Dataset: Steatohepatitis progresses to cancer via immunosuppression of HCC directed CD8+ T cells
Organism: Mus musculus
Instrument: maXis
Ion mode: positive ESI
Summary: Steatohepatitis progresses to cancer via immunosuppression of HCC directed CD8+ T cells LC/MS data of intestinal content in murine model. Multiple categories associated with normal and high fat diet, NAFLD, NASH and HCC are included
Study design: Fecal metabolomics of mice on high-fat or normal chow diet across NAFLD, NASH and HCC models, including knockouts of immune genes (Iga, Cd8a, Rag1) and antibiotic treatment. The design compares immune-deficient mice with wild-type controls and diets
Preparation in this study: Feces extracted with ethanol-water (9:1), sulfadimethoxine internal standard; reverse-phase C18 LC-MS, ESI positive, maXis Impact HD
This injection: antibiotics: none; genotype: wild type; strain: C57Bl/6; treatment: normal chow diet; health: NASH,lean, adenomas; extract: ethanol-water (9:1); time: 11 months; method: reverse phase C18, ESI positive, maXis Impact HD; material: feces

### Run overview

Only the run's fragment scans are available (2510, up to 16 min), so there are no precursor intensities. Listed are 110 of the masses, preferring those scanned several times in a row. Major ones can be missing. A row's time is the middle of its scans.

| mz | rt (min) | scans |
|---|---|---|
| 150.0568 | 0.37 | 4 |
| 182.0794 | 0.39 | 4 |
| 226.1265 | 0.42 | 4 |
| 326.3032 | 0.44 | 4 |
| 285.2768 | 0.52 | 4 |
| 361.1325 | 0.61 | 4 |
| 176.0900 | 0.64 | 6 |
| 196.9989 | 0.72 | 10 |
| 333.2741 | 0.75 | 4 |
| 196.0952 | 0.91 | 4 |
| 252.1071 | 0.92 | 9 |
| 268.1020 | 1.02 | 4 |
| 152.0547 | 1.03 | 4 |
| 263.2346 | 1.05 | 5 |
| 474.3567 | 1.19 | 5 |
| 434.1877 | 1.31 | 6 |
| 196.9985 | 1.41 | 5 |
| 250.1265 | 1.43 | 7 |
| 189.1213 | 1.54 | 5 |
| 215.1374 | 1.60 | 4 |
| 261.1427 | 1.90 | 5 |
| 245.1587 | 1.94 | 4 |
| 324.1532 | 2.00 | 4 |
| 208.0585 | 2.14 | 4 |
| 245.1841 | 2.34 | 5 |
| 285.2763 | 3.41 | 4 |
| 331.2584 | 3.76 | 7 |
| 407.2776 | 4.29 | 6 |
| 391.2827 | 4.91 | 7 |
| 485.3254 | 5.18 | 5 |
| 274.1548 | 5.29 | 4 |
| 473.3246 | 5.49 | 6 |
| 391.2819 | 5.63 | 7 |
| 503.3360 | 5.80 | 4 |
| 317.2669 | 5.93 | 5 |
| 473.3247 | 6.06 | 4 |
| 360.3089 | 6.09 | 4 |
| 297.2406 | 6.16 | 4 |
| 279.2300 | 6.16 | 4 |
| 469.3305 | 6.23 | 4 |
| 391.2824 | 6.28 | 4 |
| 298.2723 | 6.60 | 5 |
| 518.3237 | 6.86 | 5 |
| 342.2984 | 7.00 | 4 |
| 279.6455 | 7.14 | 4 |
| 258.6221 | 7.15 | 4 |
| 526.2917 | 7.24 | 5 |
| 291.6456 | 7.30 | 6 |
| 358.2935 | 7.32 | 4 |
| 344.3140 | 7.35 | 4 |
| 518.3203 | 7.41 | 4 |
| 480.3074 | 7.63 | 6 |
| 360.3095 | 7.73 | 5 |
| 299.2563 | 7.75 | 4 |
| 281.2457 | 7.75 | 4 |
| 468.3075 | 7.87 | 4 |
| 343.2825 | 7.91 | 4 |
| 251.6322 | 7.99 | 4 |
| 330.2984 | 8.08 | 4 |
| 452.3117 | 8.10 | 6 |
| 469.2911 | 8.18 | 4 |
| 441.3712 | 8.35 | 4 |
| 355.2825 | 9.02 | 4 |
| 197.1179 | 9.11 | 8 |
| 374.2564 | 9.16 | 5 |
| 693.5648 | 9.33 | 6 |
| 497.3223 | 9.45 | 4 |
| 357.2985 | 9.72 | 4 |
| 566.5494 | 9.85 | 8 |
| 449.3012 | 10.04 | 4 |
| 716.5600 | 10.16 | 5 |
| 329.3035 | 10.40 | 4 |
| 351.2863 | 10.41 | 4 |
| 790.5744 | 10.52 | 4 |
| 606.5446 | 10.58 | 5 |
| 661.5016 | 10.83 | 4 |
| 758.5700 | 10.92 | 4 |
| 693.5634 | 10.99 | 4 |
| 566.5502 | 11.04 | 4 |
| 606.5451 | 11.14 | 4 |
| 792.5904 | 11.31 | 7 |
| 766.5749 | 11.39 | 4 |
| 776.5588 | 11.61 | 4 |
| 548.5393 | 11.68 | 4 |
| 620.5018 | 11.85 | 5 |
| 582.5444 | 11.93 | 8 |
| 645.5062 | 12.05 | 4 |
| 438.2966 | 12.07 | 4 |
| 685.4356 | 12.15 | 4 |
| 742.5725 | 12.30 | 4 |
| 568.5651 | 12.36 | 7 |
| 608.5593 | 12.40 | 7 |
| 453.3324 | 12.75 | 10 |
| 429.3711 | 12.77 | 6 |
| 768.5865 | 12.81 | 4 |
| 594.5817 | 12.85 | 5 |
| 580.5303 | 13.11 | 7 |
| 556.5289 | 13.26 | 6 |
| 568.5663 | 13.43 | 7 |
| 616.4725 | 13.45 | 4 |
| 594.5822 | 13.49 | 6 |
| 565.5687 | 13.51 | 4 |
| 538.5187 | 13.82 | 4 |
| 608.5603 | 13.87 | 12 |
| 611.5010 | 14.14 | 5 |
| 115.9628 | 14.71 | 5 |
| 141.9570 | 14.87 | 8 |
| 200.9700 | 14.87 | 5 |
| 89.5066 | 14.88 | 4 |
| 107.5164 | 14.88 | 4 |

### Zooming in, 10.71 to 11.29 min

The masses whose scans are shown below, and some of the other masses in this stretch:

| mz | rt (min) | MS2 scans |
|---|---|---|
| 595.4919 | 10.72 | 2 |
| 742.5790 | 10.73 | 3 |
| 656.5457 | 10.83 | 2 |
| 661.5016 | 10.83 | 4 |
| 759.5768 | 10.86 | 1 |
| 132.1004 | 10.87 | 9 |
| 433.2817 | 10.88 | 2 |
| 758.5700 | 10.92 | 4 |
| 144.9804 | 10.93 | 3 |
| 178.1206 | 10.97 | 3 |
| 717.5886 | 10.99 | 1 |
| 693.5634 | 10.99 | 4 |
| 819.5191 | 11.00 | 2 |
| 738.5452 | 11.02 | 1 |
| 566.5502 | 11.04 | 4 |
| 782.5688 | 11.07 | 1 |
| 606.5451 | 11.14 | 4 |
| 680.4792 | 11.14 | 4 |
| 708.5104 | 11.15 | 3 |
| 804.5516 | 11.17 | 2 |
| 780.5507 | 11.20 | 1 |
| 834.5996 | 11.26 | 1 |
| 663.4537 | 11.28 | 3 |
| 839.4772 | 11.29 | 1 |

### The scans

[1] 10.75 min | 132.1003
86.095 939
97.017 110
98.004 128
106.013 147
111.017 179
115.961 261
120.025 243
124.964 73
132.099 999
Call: Neutral losses: CH2O2 to 86.095. Low-mass fragments fit 86.095 C5H12N+. Ranked ion formulas (unconfirmed): C6H14NO2+ 0.12. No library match.

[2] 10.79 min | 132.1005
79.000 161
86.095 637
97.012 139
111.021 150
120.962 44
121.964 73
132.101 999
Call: Likely formula C6H13NO2 ([M+H]+, ion C6H14NO2+). Estimated probability 0.84. Likely class: Carboxylic acids and derivatives.
Chance of each structure for C6H13NO2 [M+H]+:
Leucine, CC(C)CC(N)C(=O)O: 0.14
Isoleucine, CCC(C)C(N)C(=O)O: 0.05
other: 0.81
Fragment ions:
132.101 C6H14NO2+ precursor
86.095 C5H12N+ (CH2O2 lost)

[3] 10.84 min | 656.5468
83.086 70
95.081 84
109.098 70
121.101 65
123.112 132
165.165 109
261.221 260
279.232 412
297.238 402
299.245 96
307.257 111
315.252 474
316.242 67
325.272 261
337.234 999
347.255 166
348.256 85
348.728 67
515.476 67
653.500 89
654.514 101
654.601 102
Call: Low-mass fragments fit 121.101 C9H13+, 83.086 C6H11+. Formula: undetermined. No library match.

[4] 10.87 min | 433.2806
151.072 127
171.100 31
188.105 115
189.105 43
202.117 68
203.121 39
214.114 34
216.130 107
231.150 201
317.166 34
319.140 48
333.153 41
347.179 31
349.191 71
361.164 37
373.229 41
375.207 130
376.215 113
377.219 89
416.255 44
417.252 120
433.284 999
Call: Best ion formula, uncertain: C28H37N2O2+. This scan alone may not settle the call.

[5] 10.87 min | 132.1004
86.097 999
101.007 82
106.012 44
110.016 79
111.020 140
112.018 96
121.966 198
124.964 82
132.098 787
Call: Low-mass fragments fit 86.097 C5H12N+. Ranked ion formulas (unconfirmed): C6H14NO2+ 0.33. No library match.

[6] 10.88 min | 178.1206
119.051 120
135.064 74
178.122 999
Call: Best ion formula, uncertain: C11H16NO+. This scan alone may not settle the call.

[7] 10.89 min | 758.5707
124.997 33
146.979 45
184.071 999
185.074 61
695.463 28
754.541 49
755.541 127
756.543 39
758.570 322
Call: A weak lead: PC 34:2, C42H80NO8P, [M+H]+. Estimated probability 0.53.
Fragment ions:
758.570 C42H81NO8P+ precursor
184.071 C5H15NO4P+

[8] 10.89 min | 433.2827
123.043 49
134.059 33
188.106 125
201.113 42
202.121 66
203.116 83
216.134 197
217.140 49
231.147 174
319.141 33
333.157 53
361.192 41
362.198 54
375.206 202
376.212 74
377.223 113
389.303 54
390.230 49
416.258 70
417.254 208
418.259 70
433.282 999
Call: [M+H]+ of C28H36N2O2; best candidate, uncertain: CCOc1ccc2c(c1)C(C)=CC(C)(C)N2c1cc(OCC)cc2c1NC(C)(C)C=C2C. Estimated probability 0.69.
Chance of each structure for C28H36N2O2 [M+H]+:
CCOc1ccc2c(c1)C(C)=CC(C)(C)N2c1cc(OCC)cc2c1NC(C)(C)C=C2C: 0.69
other: 0.31
Fragment ions:
433.282 C28H37N2O2+ precursor
417.254 C27H33N2O2+ (CH4 lost)
416.258 C28H34NO2+ (NH3 lost)
375.206 C24H27N2O2+ (C4H10 lost)
333.157 C21H21N2O2+
319.141 C20H19N2O2+
231.147 C14H19N2O+
203.116 C12H15N2O+
202.121 C13H16NO+
188.106 C12H14NO+
134.059 C8H8NO+
123.043 C7H7O2+

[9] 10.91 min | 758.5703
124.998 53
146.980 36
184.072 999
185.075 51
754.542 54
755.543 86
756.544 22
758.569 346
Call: A weak lead: PC 34:2, C42H80NO8P, [M+H]+. Estimated probability 0.53.
Fragment ions:
758.569 C42H81NO8P+ precursor
184.072 C5H15NO4P+
124.998 C2H6O4P+

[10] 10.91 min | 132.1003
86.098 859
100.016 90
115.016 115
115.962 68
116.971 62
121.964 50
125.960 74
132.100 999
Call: Best ion formula, uncertain: C6H14NO2+.

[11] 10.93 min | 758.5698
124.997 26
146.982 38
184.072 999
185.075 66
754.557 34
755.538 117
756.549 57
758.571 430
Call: A weak lead: PC 34:2, C42H80NO8P, [M+H]+. Estimated probability 0.53.
Fragment ions:
758.571 C42H81NO8P+ precursor
184.072 C5H15NO4P+

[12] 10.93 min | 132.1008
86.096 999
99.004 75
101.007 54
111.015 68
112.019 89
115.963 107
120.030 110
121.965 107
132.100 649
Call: Likely formula C6H13NO2 ([M+H]+, ion C6H14NO2+). Estimated probability 0.91. Likely class: Carboxylic acids and derivatives. This scan alone may not settle the call.
Chance of each structure for C6H13NO2 [M+H]+:
Isoleucine, CCC(C)C(N)C(=O)O: 0.25
Leucine, CC(C)CC(N)C(=O)O: 0.04
other: 0.71
Fragment ions:
132.100 C6H14NO2+ precursor
86.096 C5H12N+ (CH2O2 lost)

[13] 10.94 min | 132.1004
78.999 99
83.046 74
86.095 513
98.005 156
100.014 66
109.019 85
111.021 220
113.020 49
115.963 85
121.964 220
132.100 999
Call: Best ion formula, uncertain: C6H14NO2+. This scan alone may not settle the call.

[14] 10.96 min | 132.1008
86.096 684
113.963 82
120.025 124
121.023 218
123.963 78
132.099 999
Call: Neutral losses: CH2O2 to 86.096. Low-mass fragments fit 86.096 C5H12N+. Formula: undetermined. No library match.

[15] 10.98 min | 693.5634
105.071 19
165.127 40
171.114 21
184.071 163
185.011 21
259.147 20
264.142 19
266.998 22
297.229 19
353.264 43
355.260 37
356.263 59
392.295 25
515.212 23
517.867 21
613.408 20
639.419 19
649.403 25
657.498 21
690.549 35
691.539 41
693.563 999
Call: Formula: undetermined. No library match.

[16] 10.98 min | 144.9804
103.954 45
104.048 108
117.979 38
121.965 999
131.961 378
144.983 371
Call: Reads as inorganic or metal-containing ion. Estimated probability 0.80.

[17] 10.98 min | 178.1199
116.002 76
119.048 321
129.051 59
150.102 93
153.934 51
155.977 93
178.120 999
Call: Composition C11H16NO+; not identified further. This scan alone may not settle the call. Estimated probability 0.95.
Fragment ions:
178.120 C11H16NO+ precursor
119.048 C8H7O+ (C3H9N lost)

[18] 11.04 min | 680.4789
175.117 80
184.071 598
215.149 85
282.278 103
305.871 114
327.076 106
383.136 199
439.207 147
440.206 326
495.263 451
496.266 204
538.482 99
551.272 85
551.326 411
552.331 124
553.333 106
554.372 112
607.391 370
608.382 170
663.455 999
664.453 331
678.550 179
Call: Composition C42H67NO4P+; not identified further. Estimated probability 0.91.
Fragment ions:
608.382 C37H55NO4P+ (C5H12 lost)
607.391 C38H56O4P+ (C4H11N lost)
554.372 C34H53NO3P+
551.326 C34H48O4P+
495.263 C30H40O4P+
383.136 C22H24O4P+
282.278 C18H36NO+
184.071 C5H15NO4P+

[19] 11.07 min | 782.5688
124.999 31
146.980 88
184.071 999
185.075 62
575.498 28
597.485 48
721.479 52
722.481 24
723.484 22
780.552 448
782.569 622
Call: Best ion formula, uncertain: C44H81NO8P+. Estimated probability 0.70. Likely class: Glycerophospholipids.
Fragment ions:
782.569 C44H81NO8P+ precursor
184.071 C5H15NO4P+

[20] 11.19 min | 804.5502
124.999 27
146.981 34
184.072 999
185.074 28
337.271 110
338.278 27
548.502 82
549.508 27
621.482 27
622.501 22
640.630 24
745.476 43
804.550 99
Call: [M+H]+ of PC 38:7, C46H78NO8P. Estimated probability 0.90.
Fragment ions:
804.550 C46H79NO8P+ precursor
745.476 C43H70O8P+ (C3H9N lost)
548.502 C35H66NO3+
337.271 C21H37O3+
184.072 C5H15NO4P+

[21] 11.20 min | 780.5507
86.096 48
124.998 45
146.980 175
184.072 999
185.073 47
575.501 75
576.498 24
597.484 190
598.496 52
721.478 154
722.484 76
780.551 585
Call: Best ion formula, uncertain: C42H80NNaO8P+. Estimated probability 0.62. Likely class: Glycerophospholipids.
Fragment ions:
780.551 C42H80NNaO8P+ precursor
721.478 C39H71NaO8P+ (C3H9N lost)
146.980 C2H5NaO4P+
86.096 C5H12N+

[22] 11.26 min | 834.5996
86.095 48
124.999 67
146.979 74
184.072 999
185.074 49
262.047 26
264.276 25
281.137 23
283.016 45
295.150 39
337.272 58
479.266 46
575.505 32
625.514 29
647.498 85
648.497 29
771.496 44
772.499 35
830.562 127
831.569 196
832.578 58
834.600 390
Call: Likely the lipid PC 40:6 (C48H84NO8P, [M+H]+). Estimated probability 0.79.
Fragment ions:
834.600 C48H85NO8P+ precursor
647.498 C36H72O7P+
337.272 C21H37O3+
184.072 C5H15NO4P+
124.999 C2H6O4P+
86.095 C5H12N+

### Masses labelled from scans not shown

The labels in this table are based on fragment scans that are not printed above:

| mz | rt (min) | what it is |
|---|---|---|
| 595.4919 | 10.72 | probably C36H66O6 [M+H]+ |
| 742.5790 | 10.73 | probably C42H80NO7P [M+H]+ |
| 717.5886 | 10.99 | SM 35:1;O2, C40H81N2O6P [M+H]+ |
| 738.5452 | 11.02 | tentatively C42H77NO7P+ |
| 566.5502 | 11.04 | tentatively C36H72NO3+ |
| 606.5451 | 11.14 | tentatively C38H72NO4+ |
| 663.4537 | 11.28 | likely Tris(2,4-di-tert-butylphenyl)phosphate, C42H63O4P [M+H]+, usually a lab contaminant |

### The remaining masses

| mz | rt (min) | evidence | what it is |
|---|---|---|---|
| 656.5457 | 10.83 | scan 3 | unknown |
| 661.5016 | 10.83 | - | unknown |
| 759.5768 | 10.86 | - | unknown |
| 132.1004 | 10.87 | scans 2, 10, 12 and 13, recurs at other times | probably C6H13NO2 [M+H]+ (perhaps background, or a peak's tail) |
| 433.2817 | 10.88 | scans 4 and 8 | tentatively CCOc1ccc2c(c1)C(C)=CC(C)(C)N2c1cc(OCC)cc2c1NC(C)(C)C=C2C, C28H36N2O2 [M+H]+, usually a lab contaminant |
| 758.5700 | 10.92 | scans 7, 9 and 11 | tentatively PC 34:2, C42H80NO8P [M+H]+ |
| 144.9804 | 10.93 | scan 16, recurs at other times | probably an inorganic or metal-containing ion (perhaps background, or a peak's tail) |
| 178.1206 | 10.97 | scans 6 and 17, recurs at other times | tentatively C11H16NO+ (perhaps background, or a peak's tail) |
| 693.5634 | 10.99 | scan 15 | unknown |
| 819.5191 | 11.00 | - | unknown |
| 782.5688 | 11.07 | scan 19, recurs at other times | tentatively C44H81NO8P+ (perhaps background, or a peak's tail) |
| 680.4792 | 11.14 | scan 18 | C42H67NO4P+ |
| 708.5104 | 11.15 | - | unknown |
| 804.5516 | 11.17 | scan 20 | PC 38:7, C46H78NO8P [M+H]+ |
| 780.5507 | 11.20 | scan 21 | tentatively C42H80NNaO8P+ |
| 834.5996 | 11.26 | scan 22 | likely PC 40:6, C48H84NO8P [M+H]+ |
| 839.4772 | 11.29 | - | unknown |